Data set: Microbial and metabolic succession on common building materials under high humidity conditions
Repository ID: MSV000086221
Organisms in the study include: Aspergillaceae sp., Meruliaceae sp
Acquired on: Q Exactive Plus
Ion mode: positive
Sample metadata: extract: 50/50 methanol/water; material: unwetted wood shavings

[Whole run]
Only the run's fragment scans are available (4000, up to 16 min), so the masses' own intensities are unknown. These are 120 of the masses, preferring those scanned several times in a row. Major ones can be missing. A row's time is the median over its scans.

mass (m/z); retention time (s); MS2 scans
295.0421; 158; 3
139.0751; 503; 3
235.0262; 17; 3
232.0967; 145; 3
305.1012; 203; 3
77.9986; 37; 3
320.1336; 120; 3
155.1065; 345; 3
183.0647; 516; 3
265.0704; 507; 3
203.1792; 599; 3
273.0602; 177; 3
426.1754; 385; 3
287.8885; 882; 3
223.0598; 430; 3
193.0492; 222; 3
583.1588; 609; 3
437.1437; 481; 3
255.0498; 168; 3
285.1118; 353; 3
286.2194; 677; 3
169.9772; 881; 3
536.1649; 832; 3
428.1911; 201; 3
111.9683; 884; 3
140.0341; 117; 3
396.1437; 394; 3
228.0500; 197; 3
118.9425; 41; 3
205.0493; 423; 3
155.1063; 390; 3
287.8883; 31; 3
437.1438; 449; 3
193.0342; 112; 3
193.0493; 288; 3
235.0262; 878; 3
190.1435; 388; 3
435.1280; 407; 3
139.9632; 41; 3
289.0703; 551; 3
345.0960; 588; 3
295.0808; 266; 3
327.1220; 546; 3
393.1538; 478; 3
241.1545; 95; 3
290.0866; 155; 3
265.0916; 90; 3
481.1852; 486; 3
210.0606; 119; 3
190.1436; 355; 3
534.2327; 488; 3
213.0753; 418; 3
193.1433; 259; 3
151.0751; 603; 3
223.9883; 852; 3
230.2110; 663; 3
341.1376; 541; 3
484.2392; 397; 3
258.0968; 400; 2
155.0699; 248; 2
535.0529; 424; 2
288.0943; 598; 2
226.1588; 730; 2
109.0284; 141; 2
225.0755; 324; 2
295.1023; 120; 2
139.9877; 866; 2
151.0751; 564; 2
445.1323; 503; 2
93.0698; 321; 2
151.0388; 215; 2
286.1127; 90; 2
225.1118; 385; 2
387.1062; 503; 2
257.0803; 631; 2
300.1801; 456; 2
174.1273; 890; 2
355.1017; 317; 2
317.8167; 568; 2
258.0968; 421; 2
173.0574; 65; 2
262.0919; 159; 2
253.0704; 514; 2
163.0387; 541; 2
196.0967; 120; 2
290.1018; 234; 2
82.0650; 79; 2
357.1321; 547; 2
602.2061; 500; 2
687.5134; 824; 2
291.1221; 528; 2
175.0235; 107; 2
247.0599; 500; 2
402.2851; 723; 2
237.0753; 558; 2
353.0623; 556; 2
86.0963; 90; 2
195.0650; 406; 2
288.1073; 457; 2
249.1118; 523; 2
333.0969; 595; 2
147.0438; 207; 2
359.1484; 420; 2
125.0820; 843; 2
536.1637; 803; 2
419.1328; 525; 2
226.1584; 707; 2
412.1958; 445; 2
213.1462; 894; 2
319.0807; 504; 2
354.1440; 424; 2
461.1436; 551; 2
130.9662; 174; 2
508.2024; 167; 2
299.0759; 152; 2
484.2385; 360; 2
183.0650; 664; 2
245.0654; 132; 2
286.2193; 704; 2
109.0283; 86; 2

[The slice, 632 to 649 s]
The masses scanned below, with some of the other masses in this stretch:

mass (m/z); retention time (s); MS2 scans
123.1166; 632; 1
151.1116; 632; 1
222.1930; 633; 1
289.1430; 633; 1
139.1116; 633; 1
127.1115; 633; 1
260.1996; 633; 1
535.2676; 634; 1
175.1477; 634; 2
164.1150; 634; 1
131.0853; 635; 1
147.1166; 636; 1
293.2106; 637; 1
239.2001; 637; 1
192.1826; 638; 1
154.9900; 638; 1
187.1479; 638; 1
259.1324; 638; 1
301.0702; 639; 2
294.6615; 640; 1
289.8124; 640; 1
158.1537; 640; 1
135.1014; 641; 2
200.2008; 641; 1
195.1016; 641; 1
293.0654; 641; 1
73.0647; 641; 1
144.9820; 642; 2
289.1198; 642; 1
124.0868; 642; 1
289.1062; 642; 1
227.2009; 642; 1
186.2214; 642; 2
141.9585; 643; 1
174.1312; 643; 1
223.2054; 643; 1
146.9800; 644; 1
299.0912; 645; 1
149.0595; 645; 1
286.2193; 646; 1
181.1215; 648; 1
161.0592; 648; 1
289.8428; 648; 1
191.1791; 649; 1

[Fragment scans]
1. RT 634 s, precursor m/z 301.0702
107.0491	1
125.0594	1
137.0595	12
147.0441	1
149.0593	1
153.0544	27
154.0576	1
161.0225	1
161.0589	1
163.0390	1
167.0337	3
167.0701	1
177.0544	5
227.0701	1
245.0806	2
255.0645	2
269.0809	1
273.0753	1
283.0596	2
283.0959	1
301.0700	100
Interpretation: Peaks explained: 177.0544 C10H9O3+, 167.0337 C8H7O4+, 153.0544 C8H9O3+, 137.0595 C8H9O2+. The ion is C16H13O6+.

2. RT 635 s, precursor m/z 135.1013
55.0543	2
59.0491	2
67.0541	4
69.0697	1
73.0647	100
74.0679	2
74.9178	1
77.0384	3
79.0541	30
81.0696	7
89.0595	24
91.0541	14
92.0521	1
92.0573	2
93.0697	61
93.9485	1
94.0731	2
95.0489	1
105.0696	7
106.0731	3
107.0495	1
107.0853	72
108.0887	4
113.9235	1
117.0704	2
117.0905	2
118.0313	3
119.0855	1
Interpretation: Mass differences fit C2H6O to 89.0595. Assigned product ions: 89.0595 C4H9O2+, 81.0696 C6H9+, 73.0647 C4H9O+, 67.0541 C5H7+. [M+H]+ of C6H14O3, probably 2-(2-Ethoxyethoxy)ethanol, CCOCCOCCO.

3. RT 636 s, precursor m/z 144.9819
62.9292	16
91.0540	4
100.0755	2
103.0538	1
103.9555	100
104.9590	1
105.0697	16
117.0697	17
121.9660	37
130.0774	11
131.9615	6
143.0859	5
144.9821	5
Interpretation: Reads as inorganic or metal-containing ion.

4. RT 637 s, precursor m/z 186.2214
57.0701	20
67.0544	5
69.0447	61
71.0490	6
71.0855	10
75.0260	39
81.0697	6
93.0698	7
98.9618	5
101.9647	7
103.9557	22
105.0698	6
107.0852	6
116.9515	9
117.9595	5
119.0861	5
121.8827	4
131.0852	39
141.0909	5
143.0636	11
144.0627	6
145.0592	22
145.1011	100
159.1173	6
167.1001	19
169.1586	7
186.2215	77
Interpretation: The ion is C12H28N+. Some main peaks are unassigned, so the spectrum may be mixed.

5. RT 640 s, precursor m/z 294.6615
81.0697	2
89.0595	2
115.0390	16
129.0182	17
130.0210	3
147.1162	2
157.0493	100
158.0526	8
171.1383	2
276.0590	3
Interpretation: Not annotated.

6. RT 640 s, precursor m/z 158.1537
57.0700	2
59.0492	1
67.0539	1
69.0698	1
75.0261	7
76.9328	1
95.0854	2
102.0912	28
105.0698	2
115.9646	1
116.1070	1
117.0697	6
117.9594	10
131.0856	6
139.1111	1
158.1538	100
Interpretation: Mass differences fit C4H8 to 102.0912. Ion formula probably C9H20NO+. A better scan would help confirm this.

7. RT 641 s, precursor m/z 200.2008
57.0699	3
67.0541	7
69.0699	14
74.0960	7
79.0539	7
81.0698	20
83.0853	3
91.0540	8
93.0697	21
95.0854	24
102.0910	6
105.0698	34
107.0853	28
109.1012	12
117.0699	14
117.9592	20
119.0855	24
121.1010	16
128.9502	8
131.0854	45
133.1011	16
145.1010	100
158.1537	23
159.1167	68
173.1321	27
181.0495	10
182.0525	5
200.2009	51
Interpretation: Mass differences fit C3H6 to 158.1537. Ion C12H26NO+, likely [M+H]+ of C12H25NO; structure open. Some main peaks are unassigned, so the spectrum may be mixed.

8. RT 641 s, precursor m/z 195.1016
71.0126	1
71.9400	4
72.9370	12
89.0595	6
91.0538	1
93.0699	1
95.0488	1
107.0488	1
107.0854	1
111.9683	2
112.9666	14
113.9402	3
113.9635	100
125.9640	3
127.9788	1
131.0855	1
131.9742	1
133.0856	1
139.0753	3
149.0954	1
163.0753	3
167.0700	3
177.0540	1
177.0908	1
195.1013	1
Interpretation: Ion C11H15O3+, likely [M+H]+ of C11H14O3; structure open. Some main peaks are unassigned, so the spectrum may be mixed.

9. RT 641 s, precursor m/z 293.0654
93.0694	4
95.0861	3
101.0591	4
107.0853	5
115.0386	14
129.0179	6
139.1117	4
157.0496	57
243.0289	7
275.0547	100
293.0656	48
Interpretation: Ion C14H13O7+, likely [M+H]+ of C14H12O7; structure open.

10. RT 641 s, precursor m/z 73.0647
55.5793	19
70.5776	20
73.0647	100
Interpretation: The ion is C4H9O+. A better scan would help confirm this.

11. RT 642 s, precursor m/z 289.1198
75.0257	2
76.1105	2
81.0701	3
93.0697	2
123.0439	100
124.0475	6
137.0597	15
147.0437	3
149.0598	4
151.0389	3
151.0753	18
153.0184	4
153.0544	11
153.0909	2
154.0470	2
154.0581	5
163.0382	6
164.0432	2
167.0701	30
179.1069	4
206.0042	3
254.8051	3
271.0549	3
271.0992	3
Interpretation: Formula candidates: C13H22O5P+, score 0.58. The first would be C13H21O5P as [M+H]+. Assuming C13H22O5P+: fragment formulas: 151.0753 C9H11O2+, 149.0598 C9H9O2+, 137.0597 C8H9O2+, 123.0439 C7H7O2+.

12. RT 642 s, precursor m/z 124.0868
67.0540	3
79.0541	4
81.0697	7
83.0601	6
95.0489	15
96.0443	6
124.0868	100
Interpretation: The ion is C6H10N3+.

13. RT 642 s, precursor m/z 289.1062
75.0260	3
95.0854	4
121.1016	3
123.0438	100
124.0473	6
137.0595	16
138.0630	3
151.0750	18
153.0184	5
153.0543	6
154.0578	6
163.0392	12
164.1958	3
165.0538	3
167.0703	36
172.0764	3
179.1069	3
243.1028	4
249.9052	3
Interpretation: Ion C16H17O5+, likely [M+H]+ of C16H16O5; structure open.

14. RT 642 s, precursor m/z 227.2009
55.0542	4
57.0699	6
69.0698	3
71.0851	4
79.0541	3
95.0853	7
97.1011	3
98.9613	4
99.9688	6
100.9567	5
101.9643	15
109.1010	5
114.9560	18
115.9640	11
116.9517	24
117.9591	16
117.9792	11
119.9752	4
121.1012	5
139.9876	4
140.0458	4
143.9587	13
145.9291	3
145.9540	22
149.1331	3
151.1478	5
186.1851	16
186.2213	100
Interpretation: Low-mass fragments fit 109.1010 C8H13+, 95.0853 C7H11+, 57.0699 C4H9+.

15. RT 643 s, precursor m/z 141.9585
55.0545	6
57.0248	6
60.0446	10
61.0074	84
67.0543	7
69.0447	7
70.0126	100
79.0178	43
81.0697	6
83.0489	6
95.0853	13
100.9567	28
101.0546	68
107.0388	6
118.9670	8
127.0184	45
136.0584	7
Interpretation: Unassigned.

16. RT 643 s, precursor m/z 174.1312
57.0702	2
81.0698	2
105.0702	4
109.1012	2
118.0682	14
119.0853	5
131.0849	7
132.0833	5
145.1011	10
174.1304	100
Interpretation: Mass differences fit C3H6 to 132.0833, C4H8 to 118.0682. Assigned product ions: 132.0833 C6H14NS+, 118.0682 C5H12NS+, 109.1012 C8H13+, 81.0698 C6H9+. Ion formula probably C9H20NS+.

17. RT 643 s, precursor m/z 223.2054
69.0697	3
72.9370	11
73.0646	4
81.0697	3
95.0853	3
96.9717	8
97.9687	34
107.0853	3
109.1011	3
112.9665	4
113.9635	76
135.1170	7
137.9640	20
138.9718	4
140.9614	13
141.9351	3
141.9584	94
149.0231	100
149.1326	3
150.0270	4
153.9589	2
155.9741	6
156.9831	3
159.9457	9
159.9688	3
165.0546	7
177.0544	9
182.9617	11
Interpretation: Ion C15H27O+, likely [M+H]+ of C15H26O; structure open. Some main peaks are unassigned, so the spectrum may be mixed.

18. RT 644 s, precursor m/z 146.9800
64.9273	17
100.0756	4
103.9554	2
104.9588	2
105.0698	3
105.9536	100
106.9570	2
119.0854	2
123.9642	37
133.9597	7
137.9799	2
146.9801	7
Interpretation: Reads as inorganic or metal-containing ion.

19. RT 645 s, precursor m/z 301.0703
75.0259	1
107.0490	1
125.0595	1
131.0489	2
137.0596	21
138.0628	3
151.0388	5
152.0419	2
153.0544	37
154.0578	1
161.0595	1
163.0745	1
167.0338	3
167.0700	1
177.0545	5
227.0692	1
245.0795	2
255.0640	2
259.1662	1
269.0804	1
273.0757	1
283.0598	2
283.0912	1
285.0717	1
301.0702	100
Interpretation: The ion is C16H13O6+.

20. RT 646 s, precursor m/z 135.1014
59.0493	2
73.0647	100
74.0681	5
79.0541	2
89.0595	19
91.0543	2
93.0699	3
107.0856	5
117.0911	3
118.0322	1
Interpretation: The ion is C6H15O3+. Likely class: Organooxygen compounds.

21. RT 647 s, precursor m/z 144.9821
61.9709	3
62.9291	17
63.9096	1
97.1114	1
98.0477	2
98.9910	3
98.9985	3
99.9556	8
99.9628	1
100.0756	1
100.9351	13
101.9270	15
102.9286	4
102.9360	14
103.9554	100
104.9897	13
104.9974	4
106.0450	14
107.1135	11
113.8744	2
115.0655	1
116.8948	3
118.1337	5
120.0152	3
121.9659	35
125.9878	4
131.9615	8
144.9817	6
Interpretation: Reads as inorganic or metal-containing ion.

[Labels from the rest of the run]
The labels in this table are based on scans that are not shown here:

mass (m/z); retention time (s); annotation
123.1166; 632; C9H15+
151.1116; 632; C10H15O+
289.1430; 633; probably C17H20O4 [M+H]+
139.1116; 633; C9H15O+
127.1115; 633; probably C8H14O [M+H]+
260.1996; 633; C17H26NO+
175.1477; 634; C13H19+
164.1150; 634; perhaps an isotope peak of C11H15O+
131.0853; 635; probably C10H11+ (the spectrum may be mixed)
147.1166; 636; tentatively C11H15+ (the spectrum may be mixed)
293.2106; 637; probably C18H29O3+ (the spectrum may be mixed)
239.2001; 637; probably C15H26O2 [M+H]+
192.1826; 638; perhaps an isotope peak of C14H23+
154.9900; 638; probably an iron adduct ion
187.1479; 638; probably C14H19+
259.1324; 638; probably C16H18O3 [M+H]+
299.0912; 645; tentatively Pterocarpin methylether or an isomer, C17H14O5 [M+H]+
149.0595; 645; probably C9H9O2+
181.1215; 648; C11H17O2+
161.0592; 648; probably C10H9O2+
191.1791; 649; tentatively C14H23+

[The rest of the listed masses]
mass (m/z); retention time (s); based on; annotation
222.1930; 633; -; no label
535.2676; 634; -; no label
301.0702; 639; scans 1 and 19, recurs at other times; C16H13O6+ (perhaps background, or a peak's tail)
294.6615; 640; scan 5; no label
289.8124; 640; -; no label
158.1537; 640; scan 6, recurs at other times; tentatively C9H20NO+ (perhaps background, or a peak's tail)
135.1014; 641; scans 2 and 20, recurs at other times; likely 2-(2-Ethoxyethoxy)ethanol, C6H14O3 [M+H]+, usually a lab contaminant (perhaps background, or a peak's tail)
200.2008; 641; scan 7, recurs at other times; probably C12H25NO [M+H]+ (the spectrum may be mixed) (perhaps background, or a peak's tail)
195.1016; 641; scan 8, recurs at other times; probably C11H14O3 [M+H]+ (the spectrum may be mixed) (perhaps background, or a peak's tail)
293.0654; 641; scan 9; probably C14H12O7 [M+H]+
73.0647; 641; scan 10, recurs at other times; probably C4H9O+ (perhaps background, or a peak's tail)
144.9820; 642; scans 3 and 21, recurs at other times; probably an inorganic or metal-containing ion (perhaps background, or a peak's tail)
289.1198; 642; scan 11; no label
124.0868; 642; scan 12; probably C6H10N3+
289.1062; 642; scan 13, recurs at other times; probably C16H16O5 [M+H]+ (perhaps background, or a peak's tail)
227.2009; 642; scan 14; no label
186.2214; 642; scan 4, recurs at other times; probably C12H28N+ (the spectrum may be mixed) (perhaps background, or a peak's tail)
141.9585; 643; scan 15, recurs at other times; no label (perhaps background, or a peak's tail)
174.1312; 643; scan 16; tentatively C9H20NS+
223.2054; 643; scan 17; probably C15H26O [M+H]+ (the spectrum may be mixed)
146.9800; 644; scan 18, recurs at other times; probably an inorganic or metal-containing ion (perhaps background, or a peak's tail)
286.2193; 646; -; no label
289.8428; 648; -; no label